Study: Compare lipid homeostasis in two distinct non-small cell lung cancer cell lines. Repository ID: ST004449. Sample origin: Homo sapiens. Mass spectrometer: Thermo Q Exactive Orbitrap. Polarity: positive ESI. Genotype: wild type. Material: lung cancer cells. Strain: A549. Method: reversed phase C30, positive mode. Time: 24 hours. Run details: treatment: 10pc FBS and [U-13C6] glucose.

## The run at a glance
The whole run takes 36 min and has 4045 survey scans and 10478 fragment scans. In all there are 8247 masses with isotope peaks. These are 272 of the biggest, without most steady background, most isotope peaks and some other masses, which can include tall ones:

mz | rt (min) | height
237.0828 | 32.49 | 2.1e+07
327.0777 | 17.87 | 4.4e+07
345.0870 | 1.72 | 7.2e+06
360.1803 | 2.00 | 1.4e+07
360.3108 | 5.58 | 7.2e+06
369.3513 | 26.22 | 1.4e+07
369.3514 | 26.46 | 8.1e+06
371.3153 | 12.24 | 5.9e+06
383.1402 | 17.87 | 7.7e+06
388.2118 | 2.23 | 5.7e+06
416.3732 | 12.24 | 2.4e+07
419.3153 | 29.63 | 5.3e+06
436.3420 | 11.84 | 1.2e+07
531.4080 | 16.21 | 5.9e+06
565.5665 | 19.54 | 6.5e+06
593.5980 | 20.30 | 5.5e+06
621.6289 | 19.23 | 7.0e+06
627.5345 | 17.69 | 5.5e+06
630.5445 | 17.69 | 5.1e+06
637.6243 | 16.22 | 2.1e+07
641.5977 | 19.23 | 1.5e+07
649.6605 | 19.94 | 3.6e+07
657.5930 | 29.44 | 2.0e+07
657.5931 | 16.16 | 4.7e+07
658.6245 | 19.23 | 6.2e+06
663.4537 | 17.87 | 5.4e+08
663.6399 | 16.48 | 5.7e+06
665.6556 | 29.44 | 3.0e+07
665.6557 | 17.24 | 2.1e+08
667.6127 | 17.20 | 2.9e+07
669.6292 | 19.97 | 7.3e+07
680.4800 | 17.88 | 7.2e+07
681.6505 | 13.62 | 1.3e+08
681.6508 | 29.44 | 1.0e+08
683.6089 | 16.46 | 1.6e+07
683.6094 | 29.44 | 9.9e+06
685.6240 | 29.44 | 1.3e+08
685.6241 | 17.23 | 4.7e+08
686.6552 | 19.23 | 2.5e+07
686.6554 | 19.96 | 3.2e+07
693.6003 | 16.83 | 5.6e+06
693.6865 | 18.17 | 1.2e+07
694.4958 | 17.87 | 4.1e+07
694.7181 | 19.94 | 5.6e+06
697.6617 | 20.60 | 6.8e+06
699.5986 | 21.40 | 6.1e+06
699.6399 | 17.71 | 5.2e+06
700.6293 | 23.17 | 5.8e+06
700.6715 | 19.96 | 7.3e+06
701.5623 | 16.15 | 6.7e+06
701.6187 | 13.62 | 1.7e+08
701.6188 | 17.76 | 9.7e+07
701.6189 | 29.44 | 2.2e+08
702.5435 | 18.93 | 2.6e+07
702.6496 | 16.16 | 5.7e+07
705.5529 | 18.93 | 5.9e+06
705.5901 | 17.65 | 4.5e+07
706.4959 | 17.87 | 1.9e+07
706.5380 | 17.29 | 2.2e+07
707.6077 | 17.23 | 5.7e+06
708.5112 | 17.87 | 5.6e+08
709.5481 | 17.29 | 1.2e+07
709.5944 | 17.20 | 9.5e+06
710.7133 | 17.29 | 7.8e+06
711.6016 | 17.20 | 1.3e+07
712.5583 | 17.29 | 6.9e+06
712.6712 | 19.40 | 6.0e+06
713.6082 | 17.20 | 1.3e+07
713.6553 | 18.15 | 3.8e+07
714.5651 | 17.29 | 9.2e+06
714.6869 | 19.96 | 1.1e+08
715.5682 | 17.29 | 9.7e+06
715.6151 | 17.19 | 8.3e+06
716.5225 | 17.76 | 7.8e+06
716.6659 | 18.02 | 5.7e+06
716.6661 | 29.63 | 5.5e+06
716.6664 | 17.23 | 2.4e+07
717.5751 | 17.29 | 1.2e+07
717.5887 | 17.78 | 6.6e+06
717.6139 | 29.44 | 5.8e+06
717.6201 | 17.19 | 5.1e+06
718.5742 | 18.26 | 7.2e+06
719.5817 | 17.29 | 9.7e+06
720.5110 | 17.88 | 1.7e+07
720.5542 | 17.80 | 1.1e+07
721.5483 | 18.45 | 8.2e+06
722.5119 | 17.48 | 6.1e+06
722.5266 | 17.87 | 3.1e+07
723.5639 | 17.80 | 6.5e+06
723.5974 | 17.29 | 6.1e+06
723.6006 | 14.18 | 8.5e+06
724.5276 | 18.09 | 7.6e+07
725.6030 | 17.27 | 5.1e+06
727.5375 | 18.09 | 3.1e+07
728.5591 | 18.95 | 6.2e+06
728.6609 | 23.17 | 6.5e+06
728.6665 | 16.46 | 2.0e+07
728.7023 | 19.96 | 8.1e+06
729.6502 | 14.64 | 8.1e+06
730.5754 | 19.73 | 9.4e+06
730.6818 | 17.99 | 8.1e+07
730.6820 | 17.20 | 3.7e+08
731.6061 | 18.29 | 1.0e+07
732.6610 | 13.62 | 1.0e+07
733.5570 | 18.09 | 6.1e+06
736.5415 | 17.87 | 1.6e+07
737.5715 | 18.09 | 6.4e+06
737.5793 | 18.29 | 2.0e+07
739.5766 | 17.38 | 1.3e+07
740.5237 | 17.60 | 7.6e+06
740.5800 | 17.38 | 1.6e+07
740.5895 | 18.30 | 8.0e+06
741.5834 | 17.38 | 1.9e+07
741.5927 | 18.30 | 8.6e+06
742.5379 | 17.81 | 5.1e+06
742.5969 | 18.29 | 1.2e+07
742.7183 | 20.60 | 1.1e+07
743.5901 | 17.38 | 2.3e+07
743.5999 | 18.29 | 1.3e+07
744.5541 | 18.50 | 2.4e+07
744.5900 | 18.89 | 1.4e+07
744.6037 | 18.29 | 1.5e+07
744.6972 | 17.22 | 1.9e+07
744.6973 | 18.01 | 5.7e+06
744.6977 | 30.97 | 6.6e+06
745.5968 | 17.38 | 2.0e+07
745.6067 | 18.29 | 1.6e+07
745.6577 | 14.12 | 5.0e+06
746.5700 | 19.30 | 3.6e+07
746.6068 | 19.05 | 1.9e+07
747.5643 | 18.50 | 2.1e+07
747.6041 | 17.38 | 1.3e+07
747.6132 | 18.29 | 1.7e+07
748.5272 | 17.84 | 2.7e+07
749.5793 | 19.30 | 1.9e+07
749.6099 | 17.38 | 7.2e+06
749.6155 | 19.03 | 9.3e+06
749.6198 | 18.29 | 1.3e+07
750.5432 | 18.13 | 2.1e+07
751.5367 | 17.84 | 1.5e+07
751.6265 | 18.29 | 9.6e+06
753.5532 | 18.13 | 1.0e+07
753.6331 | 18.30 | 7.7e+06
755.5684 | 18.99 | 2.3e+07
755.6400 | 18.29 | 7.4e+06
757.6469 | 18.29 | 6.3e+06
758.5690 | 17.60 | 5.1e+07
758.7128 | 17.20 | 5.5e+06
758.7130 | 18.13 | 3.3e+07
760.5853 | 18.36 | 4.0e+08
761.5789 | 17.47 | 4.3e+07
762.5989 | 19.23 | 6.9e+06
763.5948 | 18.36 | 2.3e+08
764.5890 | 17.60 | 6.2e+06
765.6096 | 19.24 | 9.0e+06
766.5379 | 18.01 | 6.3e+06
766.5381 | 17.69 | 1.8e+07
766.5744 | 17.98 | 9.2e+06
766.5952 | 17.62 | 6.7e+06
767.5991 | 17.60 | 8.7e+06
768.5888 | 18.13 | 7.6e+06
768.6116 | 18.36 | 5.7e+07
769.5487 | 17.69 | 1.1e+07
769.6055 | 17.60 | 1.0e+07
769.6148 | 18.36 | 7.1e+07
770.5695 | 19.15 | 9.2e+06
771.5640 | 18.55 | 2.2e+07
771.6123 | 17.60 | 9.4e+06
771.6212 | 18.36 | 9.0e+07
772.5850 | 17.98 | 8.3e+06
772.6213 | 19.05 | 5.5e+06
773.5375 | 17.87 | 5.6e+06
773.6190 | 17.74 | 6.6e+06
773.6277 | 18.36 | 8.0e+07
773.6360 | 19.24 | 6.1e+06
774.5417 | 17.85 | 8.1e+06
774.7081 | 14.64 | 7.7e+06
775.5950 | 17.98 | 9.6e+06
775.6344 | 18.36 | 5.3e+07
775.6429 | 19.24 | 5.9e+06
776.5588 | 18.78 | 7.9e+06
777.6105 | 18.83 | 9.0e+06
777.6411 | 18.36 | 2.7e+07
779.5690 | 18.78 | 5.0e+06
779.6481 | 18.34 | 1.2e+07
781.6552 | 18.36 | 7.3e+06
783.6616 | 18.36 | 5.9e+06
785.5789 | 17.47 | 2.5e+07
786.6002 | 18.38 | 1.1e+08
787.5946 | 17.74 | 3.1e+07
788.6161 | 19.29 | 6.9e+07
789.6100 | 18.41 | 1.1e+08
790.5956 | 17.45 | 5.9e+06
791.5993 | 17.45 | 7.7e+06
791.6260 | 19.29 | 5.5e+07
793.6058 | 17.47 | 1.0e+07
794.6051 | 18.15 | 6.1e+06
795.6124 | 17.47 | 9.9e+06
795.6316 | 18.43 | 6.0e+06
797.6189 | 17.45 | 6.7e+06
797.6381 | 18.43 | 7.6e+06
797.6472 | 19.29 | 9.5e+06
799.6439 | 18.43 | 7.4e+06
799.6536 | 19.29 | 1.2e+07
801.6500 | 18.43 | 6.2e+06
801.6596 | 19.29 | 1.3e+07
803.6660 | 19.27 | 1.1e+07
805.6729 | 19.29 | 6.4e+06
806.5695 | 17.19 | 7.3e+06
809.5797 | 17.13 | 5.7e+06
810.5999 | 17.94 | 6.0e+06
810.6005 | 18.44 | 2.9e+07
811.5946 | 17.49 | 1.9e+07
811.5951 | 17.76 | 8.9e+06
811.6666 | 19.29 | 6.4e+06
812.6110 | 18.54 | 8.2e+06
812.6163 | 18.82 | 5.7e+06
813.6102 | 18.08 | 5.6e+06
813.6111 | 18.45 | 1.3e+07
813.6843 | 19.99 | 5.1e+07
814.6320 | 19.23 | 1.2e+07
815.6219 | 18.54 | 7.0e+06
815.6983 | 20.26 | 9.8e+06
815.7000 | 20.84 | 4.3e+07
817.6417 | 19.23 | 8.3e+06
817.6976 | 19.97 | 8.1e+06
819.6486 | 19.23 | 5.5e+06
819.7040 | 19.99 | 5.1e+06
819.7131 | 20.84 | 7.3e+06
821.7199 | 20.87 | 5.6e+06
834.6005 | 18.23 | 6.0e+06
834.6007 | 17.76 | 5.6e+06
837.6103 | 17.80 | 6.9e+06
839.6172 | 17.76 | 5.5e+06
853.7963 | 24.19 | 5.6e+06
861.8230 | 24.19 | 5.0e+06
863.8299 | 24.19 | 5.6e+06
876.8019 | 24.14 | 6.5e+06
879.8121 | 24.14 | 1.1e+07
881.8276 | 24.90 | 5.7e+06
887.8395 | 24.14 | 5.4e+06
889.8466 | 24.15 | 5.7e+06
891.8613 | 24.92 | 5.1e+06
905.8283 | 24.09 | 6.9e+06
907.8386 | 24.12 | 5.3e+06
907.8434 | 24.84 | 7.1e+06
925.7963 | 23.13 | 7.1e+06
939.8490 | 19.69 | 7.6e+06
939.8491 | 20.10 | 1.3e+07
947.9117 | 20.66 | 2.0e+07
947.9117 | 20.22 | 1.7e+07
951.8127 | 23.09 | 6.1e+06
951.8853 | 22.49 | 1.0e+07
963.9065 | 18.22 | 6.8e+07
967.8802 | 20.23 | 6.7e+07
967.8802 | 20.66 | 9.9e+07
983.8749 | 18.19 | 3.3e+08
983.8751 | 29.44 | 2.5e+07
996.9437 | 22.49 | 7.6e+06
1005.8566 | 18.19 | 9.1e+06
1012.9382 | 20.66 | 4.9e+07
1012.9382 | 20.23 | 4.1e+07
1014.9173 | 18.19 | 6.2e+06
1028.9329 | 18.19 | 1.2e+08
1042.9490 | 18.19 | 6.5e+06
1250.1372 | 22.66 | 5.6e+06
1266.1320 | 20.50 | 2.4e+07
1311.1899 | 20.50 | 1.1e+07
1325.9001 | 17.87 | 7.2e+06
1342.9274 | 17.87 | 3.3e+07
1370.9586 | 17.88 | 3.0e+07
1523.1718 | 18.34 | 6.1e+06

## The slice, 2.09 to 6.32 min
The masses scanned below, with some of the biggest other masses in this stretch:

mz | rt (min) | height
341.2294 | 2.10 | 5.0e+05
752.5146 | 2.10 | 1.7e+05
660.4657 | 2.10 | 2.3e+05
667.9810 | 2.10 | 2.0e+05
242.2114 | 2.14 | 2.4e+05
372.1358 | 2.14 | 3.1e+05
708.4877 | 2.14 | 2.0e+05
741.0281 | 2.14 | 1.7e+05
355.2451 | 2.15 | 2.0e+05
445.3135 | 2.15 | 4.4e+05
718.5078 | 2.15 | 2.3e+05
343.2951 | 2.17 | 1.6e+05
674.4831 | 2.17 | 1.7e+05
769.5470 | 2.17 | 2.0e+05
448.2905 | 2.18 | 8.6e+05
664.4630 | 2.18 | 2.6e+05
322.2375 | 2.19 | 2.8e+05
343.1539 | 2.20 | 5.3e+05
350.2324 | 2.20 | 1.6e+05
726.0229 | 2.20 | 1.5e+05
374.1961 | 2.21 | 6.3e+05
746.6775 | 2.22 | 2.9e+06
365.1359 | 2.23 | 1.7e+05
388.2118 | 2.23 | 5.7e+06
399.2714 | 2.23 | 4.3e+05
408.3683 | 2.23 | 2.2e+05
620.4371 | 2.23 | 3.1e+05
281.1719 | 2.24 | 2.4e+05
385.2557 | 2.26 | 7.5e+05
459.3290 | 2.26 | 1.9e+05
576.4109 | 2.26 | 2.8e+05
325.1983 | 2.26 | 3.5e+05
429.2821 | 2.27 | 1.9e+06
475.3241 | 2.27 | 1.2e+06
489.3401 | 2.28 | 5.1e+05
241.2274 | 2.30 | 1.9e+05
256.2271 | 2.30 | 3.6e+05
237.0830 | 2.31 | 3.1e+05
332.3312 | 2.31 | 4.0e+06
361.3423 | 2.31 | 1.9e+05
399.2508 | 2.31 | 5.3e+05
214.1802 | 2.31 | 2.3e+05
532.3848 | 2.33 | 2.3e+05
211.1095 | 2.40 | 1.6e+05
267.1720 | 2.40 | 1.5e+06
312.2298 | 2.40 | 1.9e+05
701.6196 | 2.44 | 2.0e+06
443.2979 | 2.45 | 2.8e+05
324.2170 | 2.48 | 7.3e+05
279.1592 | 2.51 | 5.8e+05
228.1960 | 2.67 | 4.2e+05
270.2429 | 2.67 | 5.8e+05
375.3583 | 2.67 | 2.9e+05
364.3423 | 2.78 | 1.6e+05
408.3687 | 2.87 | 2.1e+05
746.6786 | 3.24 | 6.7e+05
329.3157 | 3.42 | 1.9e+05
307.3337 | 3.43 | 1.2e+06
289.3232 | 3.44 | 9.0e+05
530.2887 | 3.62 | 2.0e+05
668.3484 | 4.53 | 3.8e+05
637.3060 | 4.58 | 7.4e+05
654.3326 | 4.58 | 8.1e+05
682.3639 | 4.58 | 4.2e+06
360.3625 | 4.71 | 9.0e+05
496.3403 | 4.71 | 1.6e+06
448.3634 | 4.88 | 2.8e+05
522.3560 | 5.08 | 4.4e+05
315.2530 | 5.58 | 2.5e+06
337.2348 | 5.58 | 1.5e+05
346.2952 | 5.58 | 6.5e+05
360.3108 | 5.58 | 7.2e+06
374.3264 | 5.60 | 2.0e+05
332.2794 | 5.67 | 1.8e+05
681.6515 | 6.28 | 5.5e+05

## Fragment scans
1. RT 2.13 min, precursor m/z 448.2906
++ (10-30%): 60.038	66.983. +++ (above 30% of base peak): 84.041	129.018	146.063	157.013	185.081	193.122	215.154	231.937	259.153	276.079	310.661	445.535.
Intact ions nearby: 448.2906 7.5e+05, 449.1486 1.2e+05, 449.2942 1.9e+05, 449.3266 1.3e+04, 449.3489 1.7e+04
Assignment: Best ion formula, uncertain: C22H42NO8+. Confidence 0.53.
Fragment ions: 259.153 C13H23O5+; 193.122 C12H17O2+; 185.081 C9H13O4+; 157.013 C6H5O5+; 129.018 C5H5O4+

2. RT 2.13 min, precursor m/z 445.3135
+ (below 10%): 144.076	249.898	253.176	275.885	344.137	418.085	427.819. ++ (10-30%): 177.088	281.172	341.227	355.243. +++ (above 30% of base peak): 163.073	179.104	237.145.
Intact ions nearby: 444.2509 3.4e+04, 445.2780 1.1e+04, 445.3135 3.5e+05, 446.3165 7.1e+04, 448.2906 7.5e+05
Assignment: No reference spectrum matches. Tentative formulas, best first: C20H41N6O5+, score 0.50. Top candidate: [M+H]+ of C20H40N6O5. Under C20H41N6O5+: peaks explained: 355.243 C16H31N6O3+, 179.104 C7H11N6+, 177.088 C7H9N6+, 163.073 C6H7N6+, 144.076 C5H10N3O2+.

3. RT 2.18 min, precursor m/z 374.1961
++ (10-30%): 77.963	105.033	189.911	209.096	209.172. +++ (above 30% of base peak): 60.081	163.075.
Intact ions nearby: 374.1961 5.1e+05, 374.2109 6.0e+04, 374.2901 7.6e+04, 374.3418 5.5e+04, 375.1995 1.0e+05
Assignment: The ion is C21H28NO5+. Confidence 0.98.
Fragment ions: 209.096 C15H13O+; 163.075 C10H11O2+; 105.033 C7H5O+

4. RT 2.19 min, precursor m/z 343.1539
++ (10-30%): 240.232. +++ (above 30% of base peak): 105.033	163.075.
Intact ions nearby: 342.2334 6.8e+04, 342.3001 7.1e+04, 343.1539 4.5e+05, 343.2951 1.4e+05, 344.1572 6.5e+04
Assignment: Tentatively Di(propylene glycol) dibenzoate, CC(COCC(C)OC(=O)c1ccccc1)OC(=O)c1ccccc1 (C20H22O5, [M+H]+). Confidence 0.59.
Structure candidates for C20H22O5 [M+H]+, most likely first: 59% Di(propylene glycol) dibenzoate, CC(COCC(C)OC(=O)c1ccccc1)OC(=O)c1ccccc1; 11% 2-(2-benzoyloxypropoxy)propyl benzoate, CC(COC(=O)c1ccccc1)OCC(C)OC(=O)c1ccccc1; 10% 3-(3-benzoyloxypropoxy)propyl benzoate, O=C(OCCCOCCCOC(=O)c1ccccc1)c1ccccc1; 9% 2-(1-benzoyloxypropan-2-yloxy)propyl benzoate, CC(COC(=O)c1ccccc1)OC(C)COC(=O)c1ccccc1; 11% none of these
Fragment ions: 163.075 C10H11O2+; 105.033 C7H5O+

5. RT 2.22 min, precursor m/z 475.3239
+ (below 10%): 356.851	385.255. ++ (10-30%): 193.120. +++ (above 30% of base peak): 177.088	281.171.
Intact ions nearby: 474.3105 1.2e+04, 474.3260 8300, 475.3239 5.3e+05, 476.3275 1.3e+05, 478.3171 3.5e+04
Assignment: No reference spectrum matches. Formula: undetermined.

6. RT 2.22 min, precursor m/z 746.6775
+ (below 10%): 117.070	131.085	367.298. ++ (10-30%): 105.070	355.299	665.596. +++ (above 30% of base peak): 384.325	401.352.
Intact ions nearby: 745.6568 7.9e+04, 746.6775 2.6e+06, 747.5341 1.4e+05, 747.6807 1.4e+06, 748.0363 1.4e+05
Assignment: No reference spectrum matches. Tentative formulas, best first: C44H93NO5P+, score 0.45. Small ions: 131.085 C10H11+, 117.070 C9H9+, 105.070 C8H9+.

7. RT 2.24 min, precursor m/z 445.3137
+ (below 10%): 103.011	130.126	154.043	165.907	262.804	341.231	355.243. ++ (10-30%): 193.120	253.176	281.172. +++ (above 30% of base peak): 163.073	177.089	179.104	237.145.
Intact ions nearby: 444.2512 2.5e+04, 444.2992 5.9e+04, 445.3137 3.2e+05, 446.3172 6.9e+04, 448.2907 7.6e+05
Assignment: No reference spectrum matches. Formula: undetermined.

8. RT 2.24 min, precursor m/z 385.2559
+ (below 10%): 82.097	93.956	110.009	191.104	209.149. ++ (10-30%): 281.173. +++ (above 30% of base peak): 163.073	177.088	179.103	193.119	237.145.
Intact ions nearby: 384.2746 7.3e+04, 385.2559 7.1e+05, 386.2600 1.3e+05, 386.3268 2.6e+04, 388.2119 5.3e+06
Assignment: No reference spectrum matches. Tentative formulas, best first: C19H38NaO6+, score 0.29.

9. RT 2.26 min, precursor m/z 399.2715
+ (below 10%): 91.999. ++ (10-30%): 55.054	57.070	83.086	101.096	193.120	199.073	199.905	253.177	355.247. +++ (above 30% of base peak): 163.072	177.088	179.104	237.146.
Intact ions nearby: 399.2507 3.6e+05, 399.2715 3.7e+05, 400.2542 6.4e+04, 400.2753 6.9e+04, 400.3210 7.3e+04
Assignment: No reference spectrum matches. Tentative formulas, best first: C20H40NaO6+, score 0.27. Small ions: 101.096 C6H13O+, 83.086 C6H11+, 57.070 C4H9+, 55.054 C4H7+. The spectrum may be mixed.

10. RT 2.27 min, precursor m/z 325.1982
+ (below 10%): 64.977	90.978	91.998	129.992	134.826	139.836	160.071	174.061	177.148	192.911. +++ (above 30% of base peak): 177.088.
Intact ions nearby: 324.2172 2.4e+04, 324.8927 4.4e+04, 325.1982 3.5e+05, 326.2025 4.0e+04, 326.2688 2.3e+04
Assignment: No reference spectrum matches. Formula: undetermined.

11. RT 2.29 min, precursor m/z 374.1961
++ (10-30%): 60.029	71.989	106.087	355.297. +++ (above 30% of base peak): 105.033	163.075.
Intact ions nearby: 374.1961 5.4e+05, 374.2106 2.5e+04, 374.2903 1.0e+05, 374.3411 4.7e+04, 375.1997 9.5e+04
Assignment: Best ion formula, uncertain: C21H28NO5+. Confidence 0.60.
Fragment ions: 163.075 C10H11O2+; 105.033 C7H5O+

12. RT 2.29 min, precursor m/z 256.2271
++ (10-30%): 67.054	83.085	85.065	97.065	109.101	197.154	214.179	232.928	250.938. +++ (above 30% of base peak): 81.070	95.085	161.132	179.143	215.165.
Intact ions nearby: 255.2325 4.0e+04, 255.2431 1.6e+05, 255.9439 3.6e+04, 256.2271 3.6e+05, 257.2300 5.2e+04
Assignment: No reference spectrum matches. Tentative formulas, best first: C15H30NO2+, score 0.74. Top candidate: [M+H]+ of C15H29NO2. Under C15H30NO2+: fragments: 214.179 C12H24NO2+, 197.154 C12H21O2+, 179.143 C12H19O+, 161.132 C12H17+, 109.101 C8H13+, 97.065 C6H9O+, 95.085 C7H11+, 85.065 C5H9O+, 83.085 C6H11+, 81.070 C6H9+, 67.054 C5H7+. Precursor loses C3H6 to 214.179, C3H9N to 197.154.

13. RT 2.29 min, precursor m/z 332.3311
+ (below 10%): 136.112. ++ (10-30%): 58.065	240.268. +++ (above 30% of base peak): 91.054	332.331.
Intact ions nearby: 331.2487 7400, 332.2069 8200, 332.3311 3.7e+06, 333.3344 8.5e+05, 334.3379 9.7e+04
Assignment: The ion is C23H42N+. Confidence 1.00.
Fragment ions: 332.331 C23H42N+ (precursor); 240.268 C16H34N+; 136.112 C9H14N+; 91.054 C7H7+; 58.065 C3H8N+

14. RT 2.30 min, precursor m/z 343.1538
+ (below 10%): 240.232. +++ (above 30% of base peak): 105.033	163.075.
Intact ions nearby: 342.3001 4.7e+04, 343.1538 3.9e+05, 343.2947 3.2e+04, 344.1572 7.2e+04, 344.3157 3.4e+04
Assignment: Tentatively Di(propylene glycol) dibenzoate, CC(COCC(C)OC(=O)c1ccccc1)OC(=O)c1ccccc1 (C20H22O5, [M+H]+). Confidence 0.60. Class: Benzene and substituted derivatives.
Structure candidates for C20H22O5 [M+H]+, most likely first: 60% Di(propylene glycol) dibenzoate, CC(COCC(C)OC(=O)c1ccccc1)OC(=O)c1ccccc1; 11% 2-(2-benzoyloxypropoxy)propyl benzoate, CC(COC(=O)c1ccccc1)OCC(C)OC(=O)c1ccccc1; 10% 3-(3-benzoyloxypropoxy)propyl benzoate, O=C(OCCCOCCCOC(=O)c1ccccc1)c1ccccc1; 9% 2-(1-benzoyloxypropan-2-yloxy)propyl benzoate, CC(COC(=O)c1ccccc1)OC(C)COC(=O)c1ccccc1; 10% none of these
Fragment ions: 163.075 C10H11O2+; 105.033 C7H5O+

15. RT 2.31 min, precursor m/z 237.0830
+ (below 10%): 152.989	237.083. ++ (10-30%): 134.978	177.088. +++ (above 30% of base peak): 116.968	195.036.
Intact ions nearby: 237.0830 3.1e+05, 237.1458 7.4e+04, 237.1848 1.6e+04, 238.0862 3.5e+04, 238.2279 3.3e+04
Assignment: Reads as inorganic or metal-containing ion. Confidence 0.93.

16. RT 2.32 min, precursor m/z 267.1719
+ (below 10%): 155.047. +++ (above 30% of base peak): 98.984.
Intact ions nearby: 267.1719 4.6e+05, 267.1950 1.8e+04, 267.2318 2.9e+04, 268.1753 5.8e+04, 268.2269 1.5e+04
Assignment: [M+H]+ of C12H27O4P, probably Tributyl phosphate, CCCCOP(=O)(OCCCC)OCCCC. Confidence 0.80.
Structure candidates for C12H27O4P [M+H]+, most likely first: 80% Tributyl phosphate, CCCCOP(=O)(OCCCC)OCCCC; 4% Triisobutyl phosphate, CC(C)COP(=O)(OCC(C)C)OCC(C)C; 16% none of these
Fragment ions: 155.047 C4H12O4P+; 98.984 H4O4P+

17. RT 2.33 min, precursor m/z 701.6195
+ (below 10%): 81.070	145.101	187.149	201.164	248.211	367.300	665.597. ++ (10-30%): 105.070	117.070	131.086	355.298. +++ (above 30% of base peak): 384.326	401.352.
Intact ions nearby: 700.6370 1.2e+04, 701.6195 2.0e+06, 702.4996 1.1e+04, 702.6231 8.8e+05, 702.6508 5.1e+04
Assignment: [M+H]+ of C44H80N2O4; a weak lead is CCCCCCC(O)CCCCCCCCCCC(=O)NCc1cccc(CNC(=O)CCCCCCCCCCC(O)CCCCCC)c1 or something close to it. Confidence 0.53.
Fragment ions: 665.597 C44H77N2O2+; 401.352 C26H45N2O+; 384.326 C26H42NO+; 355.298 C25H39O+; 145.101 C11H13+; 131.086 C10H11+; 117.070 C9H9+; 105.070 C8H9+

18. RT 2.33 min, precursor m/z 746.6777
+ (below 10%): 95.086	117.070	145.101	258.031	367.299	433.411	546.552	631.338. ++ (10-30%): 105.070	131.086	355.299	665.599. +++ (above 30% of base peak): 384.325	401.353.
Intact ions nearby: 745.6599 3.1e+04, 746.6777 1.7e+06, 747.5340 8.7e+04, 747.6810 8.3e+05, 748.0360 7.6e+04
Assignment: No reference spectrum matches. Tentative formulas, best first: C44H93NO5P+, score 0.45. Small ions: 145.101 C11H13+, 131.086 C10H11+, 117.070 C9H9+, 105.070 C8H9+.

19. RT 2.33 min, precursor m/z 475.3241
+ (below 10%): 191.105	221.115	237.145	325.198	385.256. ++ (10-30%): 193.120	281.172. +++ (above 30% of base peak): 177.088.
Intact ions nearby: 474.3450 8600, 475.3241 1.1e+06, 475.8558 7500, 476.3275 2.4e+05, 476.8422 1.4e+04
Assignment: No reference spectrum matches. Formula: undetermined.

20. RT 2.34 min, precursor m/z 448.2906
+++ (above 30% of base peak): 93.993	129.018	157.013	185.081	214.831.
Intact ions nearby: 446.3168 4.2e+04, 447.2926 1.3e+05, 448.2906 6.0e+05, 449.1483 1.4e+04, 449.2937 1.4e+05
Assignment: Best ion formula, uncertain: C22H42NO8+. Confidence 0.56.
Structure candidates for C22H38O8 [M+NH4]+, most likely first: 12% 2-(2-hexadecanoyloxy-2-oxoethyl)-2-hydroxybutanedioic acid, CCCCCCCCCCCCCCCC(=O)OC(=O)CC(O)(CC(=O)O)C(=O)O; 88% none of these
Fragment ions: 185.081 C9H13O4+; 157.013 C6H5O5+; 129.018 C5H5O4+; 93.993 C4NO2+

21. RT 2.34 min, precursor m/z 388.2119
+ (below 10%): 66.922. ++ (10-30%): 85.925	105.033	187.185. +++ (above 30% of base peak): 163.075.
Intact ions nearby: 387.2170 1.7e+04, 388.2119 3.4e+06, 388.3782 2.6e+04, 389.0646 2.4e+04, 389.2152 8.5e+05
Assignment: Best ion formula, uncertain: C22H30NO5+. Confidence 0.81.
Structure candidates for C22H29NO5 [M+H]+, most likely first: 12% CCOC(=O)c1cc(C(C)(C)C)oc1CNC(=O)c1c(C)oc2c1CCCC2; 88% none of these
Fragment ions: 163.075 C10H11O2+; 105.033 C7H5O+

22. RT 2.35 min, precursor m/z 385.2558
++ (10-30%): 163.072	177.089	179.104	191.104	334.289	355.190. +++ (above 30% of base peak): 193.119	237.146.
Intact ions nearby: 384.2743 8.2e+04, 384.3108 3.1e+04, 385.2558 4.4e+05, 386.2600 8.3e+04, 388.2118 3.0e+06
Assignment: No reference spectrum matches. Tentative formulas, best first: C19H38NaO6+, score 0.29.

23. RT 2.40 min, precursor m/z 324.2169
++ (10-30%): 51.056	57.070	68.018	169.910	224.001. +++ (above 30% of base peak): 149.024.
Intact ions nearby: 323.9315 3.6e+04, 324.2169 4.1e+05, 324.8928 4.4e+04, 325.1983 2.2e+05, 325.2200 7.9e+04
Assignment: Best ion formula, uncertain: C18H30NO4+. Confidence 0.73.
Structure candidates for C18H26O4 [M+NH4]+, most likely first: 4% Monoisodecyl phthalate, CC(C)CCCCCCCOC(=O)c1ccccc1C(=O)O; 4% 4-decoxycarbonylbenzoic acid, CCCCCCCCCCOC(=O)c1ccc(C(=O)O)cc1 (in silico); 3% Ethyl decyl phthalate, CCCCCCCCOC(=O)c1ccccc1C(=O)OCC; 89% none of these
Fragment ions: 149.024 C8H5O3+; 57.070 C4H9+

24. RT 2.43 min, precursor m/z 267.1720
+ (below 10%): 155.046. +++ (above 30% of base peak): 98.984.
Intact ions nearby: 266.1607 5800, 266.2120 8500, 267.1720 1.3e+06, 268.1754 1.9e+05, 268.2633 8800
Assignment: [M+H]+ of C12H27O4P, probably Tributyl phosphate, CCCCOP(=O)(OCCCC)OCCCC. Confidence 0.75. Class: Organic phosphoric acids and derivatives.
Structure candidates for C12H27O4P [M+H]+, most likely first: 75% Tributyl phosphate, CCCCOP(=O)(OCCCC)OCCCC; 6% Triisobutyl phosphate, CC(C)COP(=O)(OCC(C)C)OCC(C)C; 19% none of these
Fragment ions: 155.046 C4H12O4P+; 98.984 H4O4P+

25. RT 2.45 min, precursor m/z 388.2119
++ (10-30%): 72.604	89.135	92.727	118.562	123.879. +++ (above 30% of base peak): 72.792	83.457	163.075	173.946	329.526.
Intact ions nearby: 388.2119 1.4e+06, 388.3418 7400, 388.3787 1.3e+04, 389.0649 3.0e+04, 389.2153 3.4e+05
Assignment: Best ion formula, uncertain: C22H30NO5+. Some main peaks are unassigned, so the spectrum may be mixed.

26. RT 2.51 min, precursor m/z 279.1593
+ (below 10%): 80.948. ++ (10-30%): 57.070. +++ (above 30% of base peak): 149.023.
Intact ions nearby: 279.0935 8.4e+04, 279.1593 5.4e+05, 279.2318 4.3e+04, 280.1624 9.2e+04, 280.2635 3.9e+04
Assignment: [M+H]+ of C16H22O4; a weak lead is Dibutyl phthalate, CCCCOC(=O)c1ccccc1C(=O)OCCCC or something close to it. Confidence 0.55.
Fragment ions: 149.023 C8H5O3+; 57.070 C4H9+

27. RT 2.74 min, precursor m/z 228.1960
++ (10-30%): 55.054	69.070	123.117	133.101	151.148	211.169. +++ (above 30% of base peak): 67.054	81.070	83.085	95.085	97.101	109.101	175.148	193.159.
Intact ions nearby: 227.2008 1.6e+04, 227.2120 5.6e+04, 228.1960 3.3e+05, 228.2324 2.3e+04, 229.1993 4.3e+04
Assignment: The ion is C13H26NO2+. Confidence 1.00.
Fragment ions: 211.169 C13H23O2+; 193.159 C13H21O+; 175.148 C13H19+; 151.148 C11H19+; 133.101 C10H13+; 123.117 C9H15+; 109.101 C8H13+; 97.101 C7H13+; 95.085 C7H11+; 83.085 C6H11+; 81.070 C6H9+; 69.070 C5H9+; 67.054 C5H7+; 55.054 C4H7+

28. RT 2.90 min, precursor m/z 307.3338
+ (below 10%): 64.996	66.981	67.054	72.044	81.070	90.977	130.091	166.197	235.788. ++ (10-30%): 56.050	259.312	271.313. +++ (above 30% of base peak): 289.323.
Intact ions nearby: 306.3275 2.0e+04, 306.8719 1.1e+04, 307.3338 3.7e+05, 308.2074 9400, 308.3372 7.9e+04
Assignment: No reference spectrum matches. Formula: undetermined. Precursor loses H2O to 289.323, 2 H2O to 271.313. Small ions: 72.044 C3H6NO+, 67.054 C5H7+, 56.050 C3H6N+.

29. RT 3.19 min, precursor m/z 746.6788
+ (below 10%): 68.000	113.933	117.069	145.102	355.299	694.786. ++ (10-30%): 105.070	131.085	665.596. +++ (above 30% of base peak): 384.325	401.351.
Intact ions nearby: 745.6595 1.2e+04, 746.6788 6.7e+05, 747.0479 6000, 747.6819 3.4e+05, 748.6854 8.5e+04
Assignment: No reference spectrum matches. Tentative formulas, best first: C44H93NO5P+, score 0.36. Small ions: 145.102 C11H13+, 131.085 C10H11+, 117.069 C9H9+, 105.070 C8H9+.

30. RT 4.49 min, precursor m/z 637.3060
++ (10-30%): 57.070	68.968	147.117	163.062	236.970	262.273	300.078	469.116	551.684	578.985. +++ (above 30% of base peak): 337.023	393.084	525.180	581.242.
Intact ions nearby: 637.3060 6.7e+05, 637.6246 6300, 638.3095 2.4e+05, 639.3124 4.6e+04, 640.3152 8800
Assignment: Tentatively CC(C)(C)c1ccc(OP2(=O)OCC3(CO2)COP(=O)(Oc2ccc(C(C)(C)C)cc2C(C)(C)C)OC3)c(C(C)(C)C)c1 (C33H50O8P2, [M+H]+). Confidence 0.63.
Structure candidates for C33H50O8P2 [M+H]+, most likely first: 63% CC(C)(C)c1ccc(OP2(=O)OCC3(CO2)COP(=O)(Oc2ccc(C(C)(C)C)cc2C(C)(C)C)OC3)c(C(C)(C)C)c1; 37% none of these
Fragment ions: 581.242 C29H43O8P2+; 525.180 C25H35O8P2+; 469.116 C21H27O8P2+; 393.084 C15H23O8P2+; 337.023 C11H15O8P2+; 300.078 C20H12O3+•; 236.970 C6H7O6P2+; 147.117 C11H15+; 57.070 C4H9+

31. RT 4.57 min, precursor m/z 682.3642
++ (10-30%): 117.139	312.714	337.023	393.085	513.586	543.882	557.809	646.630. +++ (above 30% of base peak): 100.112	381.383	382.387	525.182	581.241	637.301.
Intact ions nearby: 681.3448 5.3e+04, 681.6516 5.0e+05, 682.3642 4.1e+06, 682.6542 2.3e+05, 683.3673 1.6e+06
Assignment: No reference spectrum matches. Formula: undetermined. Small ions: 117.139 C6H17N2+, 100.112 C6H14N+.

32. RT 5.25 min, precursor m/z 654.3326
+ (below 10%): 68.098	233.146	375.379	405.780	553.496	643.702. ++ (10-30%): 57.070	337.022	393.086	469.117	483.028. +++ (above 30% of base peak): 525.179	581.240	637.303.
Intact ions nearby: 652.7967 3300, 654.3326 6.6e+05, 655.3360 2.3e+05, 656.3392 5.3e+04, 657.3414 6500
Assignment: This mass peaks at the same time as that of scan 30, and the two masses fit one molecule, C33H50O8P2, as [M+H]+ there and [M+NH4]+ here. Tentatively CC(C)(C)c1ccc(OP2(=O)OCC3(CO2)COP(=O)(Oc2ccc(C(C)(C)C)cc2C(C)(C)C)OC3)c(C(C)(C)C)c1 (C33H50O8P2, [M+NH4]+). Confidence 0.63.
Structure candidates for C33H50O8P2 [M+NH4]+, most likely first: 63% CC(C)(C)c1ccc(OP2(=O)OCC3(CO2)COP(=O)(Oc2ccc(C(C)(C)C)cc2C(C)(C)C)OC3)c(C(C)(C)C)c1; 37% none of these
Fragment ions: 637.303 C33H51O8P2+; 581.240 C29H43O8P2+; 525.179 C25H35O8P2+; 469.117 C21H27O8P2+; 393.086 C15H23O8P2+; 337.022 C11H15O8P2+; 57.070 C4H9+

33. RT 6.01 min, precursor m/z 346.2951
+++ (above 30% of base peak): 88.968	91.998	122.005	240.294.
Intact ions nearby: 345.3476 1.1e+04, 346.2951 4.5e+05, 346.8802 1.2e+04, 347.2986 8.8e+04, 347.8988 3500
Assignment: Best ion formula, uncertain: C19H40NO4+. Some main peaks are unassigned, so the spectrum may be mixed.

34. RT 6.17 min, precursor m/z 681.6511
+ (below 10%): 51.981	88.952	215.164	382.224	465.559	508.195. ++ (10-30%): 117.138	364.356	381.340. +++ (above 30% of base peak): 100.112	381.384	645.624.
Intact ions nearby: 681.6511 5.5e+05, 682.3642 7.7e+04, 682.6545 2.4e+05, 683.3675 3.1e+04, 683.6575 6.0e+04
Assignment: Best ion formula, uncertain: C42H85N2O4+. A better scan would help confirm this. Confidence 0.69.
Structure candidates for C42H84N2O4 [M+H]+, most likely first: 27% CCCCCCC(O)CCCCCCCCCCC(=O)NCCCCCCNC(=O)CCCCCCCCCCC(O)CCCCCC; 73% none of these
Fragment ions: 381.384 C24H49N2O+; 364.356 C24H46NO+; 215.164 C12H23O3+; 117.138 C6H17N2+; 100.112 C6H14N+

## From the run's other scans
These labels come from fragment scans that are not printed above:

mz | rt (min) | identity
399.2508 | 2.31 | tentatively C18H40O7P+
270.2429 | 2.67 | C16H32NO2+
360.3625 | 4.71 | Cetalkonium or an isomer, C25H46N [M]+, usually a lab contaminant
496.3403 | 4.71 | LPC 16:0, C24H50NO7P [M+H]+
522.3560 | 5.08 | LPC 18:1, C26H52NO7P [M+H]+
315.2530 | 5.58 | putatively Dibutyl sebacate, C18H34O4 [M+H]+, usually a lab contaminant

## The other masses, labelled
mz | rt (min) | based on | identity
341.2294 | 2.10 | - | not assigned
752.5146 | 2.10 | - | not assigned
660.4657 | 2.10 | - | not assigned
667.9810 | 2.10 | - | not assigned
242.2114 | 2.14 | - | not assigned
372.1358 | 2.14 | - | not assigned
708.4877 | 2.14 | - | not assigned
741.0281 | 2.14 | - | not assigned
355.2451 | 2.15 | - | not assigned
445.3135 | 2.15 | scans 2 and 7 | not assigned
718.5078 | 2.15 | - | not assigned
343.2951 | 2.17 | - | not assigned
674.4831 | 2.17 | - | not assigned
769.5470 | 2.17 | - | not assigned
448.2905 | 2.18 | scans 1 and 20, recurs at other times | tentatively C22H42NO8+ (perhaps background, or a peak's tail)
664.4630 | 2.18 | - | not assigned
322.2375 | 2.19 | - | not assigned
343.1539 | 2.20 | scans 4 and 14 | tentatively Di(propylene glycol) dibenzoate, C20H22O5 [M+H]+, usually a lab contaminant
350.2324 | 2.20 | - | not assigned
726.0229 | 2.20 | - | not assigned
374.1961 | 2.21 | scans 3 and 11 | C21H28NO5+
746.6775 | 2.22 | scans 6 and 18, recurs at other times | not assigned (perhaps background, or a peak's tail)
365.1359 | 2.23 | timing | probably [M+Na]+ of the molecule that gives 343.1539 (tentatively Di(propylene glycol) dibenzoate), usually a lab contaminant
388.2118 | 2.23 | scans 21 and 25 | tentatively C22H30NO5+
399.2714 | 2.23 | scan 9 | not assigned
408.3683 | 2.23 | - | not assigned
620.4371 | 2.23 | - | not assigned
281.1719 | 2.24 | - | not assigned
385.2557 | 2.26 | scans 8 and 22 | not assigned
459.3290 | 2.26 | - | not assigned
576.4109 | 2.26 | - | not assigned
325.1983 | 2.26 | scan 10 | not assigned
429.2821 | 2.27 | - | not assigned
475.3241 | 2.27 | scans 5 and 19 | not assigned
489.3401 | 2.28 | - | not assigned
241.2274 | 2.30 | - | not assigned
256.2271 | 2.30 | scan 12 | not assigned
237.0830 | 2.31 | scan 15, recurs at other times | probably an inorganic or metal-containing ion (perhaps background, or a peak's tail)
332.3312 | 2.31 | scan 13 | C23H42N+
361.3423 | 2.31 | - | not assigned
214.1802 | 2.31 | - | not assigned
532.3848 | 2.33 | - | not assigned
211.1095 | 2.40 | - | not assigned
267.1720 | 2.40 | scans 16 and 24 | likely Tributyl phosphate, C12H27O4P [M+H]+, usually a lab contaminant
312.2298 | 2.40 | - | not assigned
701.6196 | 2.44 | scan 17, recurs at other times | tentatively CCCCCCC(O)CCCCCCCCCCC(=O)NCc1cccc(CNC(=O)CCCCCCCCCCC(O)CCCCCC)c1 or an isomer, C44H80N2O4 [M+H]+, usually a lab contaminant (perhaps background, or a peak's tail)
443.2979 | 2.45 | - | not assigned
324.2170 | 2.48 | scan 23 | tentatively C18H30NO4+
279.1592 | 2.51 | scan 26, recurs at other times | tentatively Dibutyl phthalate or an isomer, C16H22O4 [M+H]+, usually a lab contaminant (perhaps background, or a peak's tail)
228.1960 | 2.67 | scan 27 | C13H26NO2+
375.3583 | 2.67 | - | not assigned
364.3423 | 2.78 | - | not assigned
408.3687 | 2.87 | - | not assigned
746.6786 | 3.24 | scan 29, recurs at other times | not assigned (perhaps background, or a peak's tail)
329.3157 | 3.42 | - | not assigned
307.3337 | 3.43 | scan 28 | not assigned
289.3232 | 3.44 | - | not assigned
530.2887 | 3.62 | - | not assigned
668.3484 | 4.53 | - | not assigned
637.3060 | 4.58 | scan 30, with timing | probably [M+H]+ of the molecule that gives 654.3326 (C33H50O8P2), usually a lab contaminant
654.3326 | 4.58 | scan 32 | tentatively CC(C)(C)c1ccc(OP2(=O)OCC3(CO2)COP(=O)(Oc2ccc(C(C)(C)C)cc2C(C)(C)C)OC3)c(C(C)(C)C)c1, C33H50O8P2 [M+NH4]+, usually a lab contaminant
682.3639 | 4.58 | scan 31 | not assigned
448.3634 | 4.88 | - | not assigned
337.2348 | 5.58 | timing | probably [M+Na]+ of the molecule that gives 315.2530 (putatively Dibutyl sebacate), usually a lab contaminant
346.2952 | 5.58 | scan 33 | tentatively C19H40NO4+ (the spectrum may be mixed)
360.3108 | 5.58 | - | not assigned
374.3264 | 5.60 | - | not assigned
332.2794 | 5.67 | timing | probably [M+NH4]+ of the molecule that gives 315.2530 (putatively Dibutyl sebacate), usually a lab contaminant
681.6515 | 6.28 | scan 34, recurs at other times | tentatively C42H85N2O4+ (perhaps background, or a peak's tail)

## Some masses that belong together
- At 2.20 min, 2 masses probably come from one molecule, tentatively Di(propylene glycol) dibenzoate (C20H22O5), usually a lab contaminant: 343.1539 [M+H]+ and 365.1359 [M+Na]+.
- At 4.58 min, 2 masses probably come from one molecule, tentatively CC(C)(C)c1ccc(OP2(=O)OCC3(CO2)COP(=O)(Oc2ccc(C(C)(C)C)cc2C(C)(C)C)OC3)c(C(C)(C)C)c1 (C33H50O8P2), usually a lab contaminant: 654.3326 [M+NH4]+ and 637.3060 [M+H]+.
- At 5.58 min, 3 masses probably come from one molecule, putatively Dibutyl sebacate (C18H34O4), usually a lab contaminant: 315.2530 [M+H]+, 337.2348 [M+Na]+ and 332.2794 [M+NH4]+.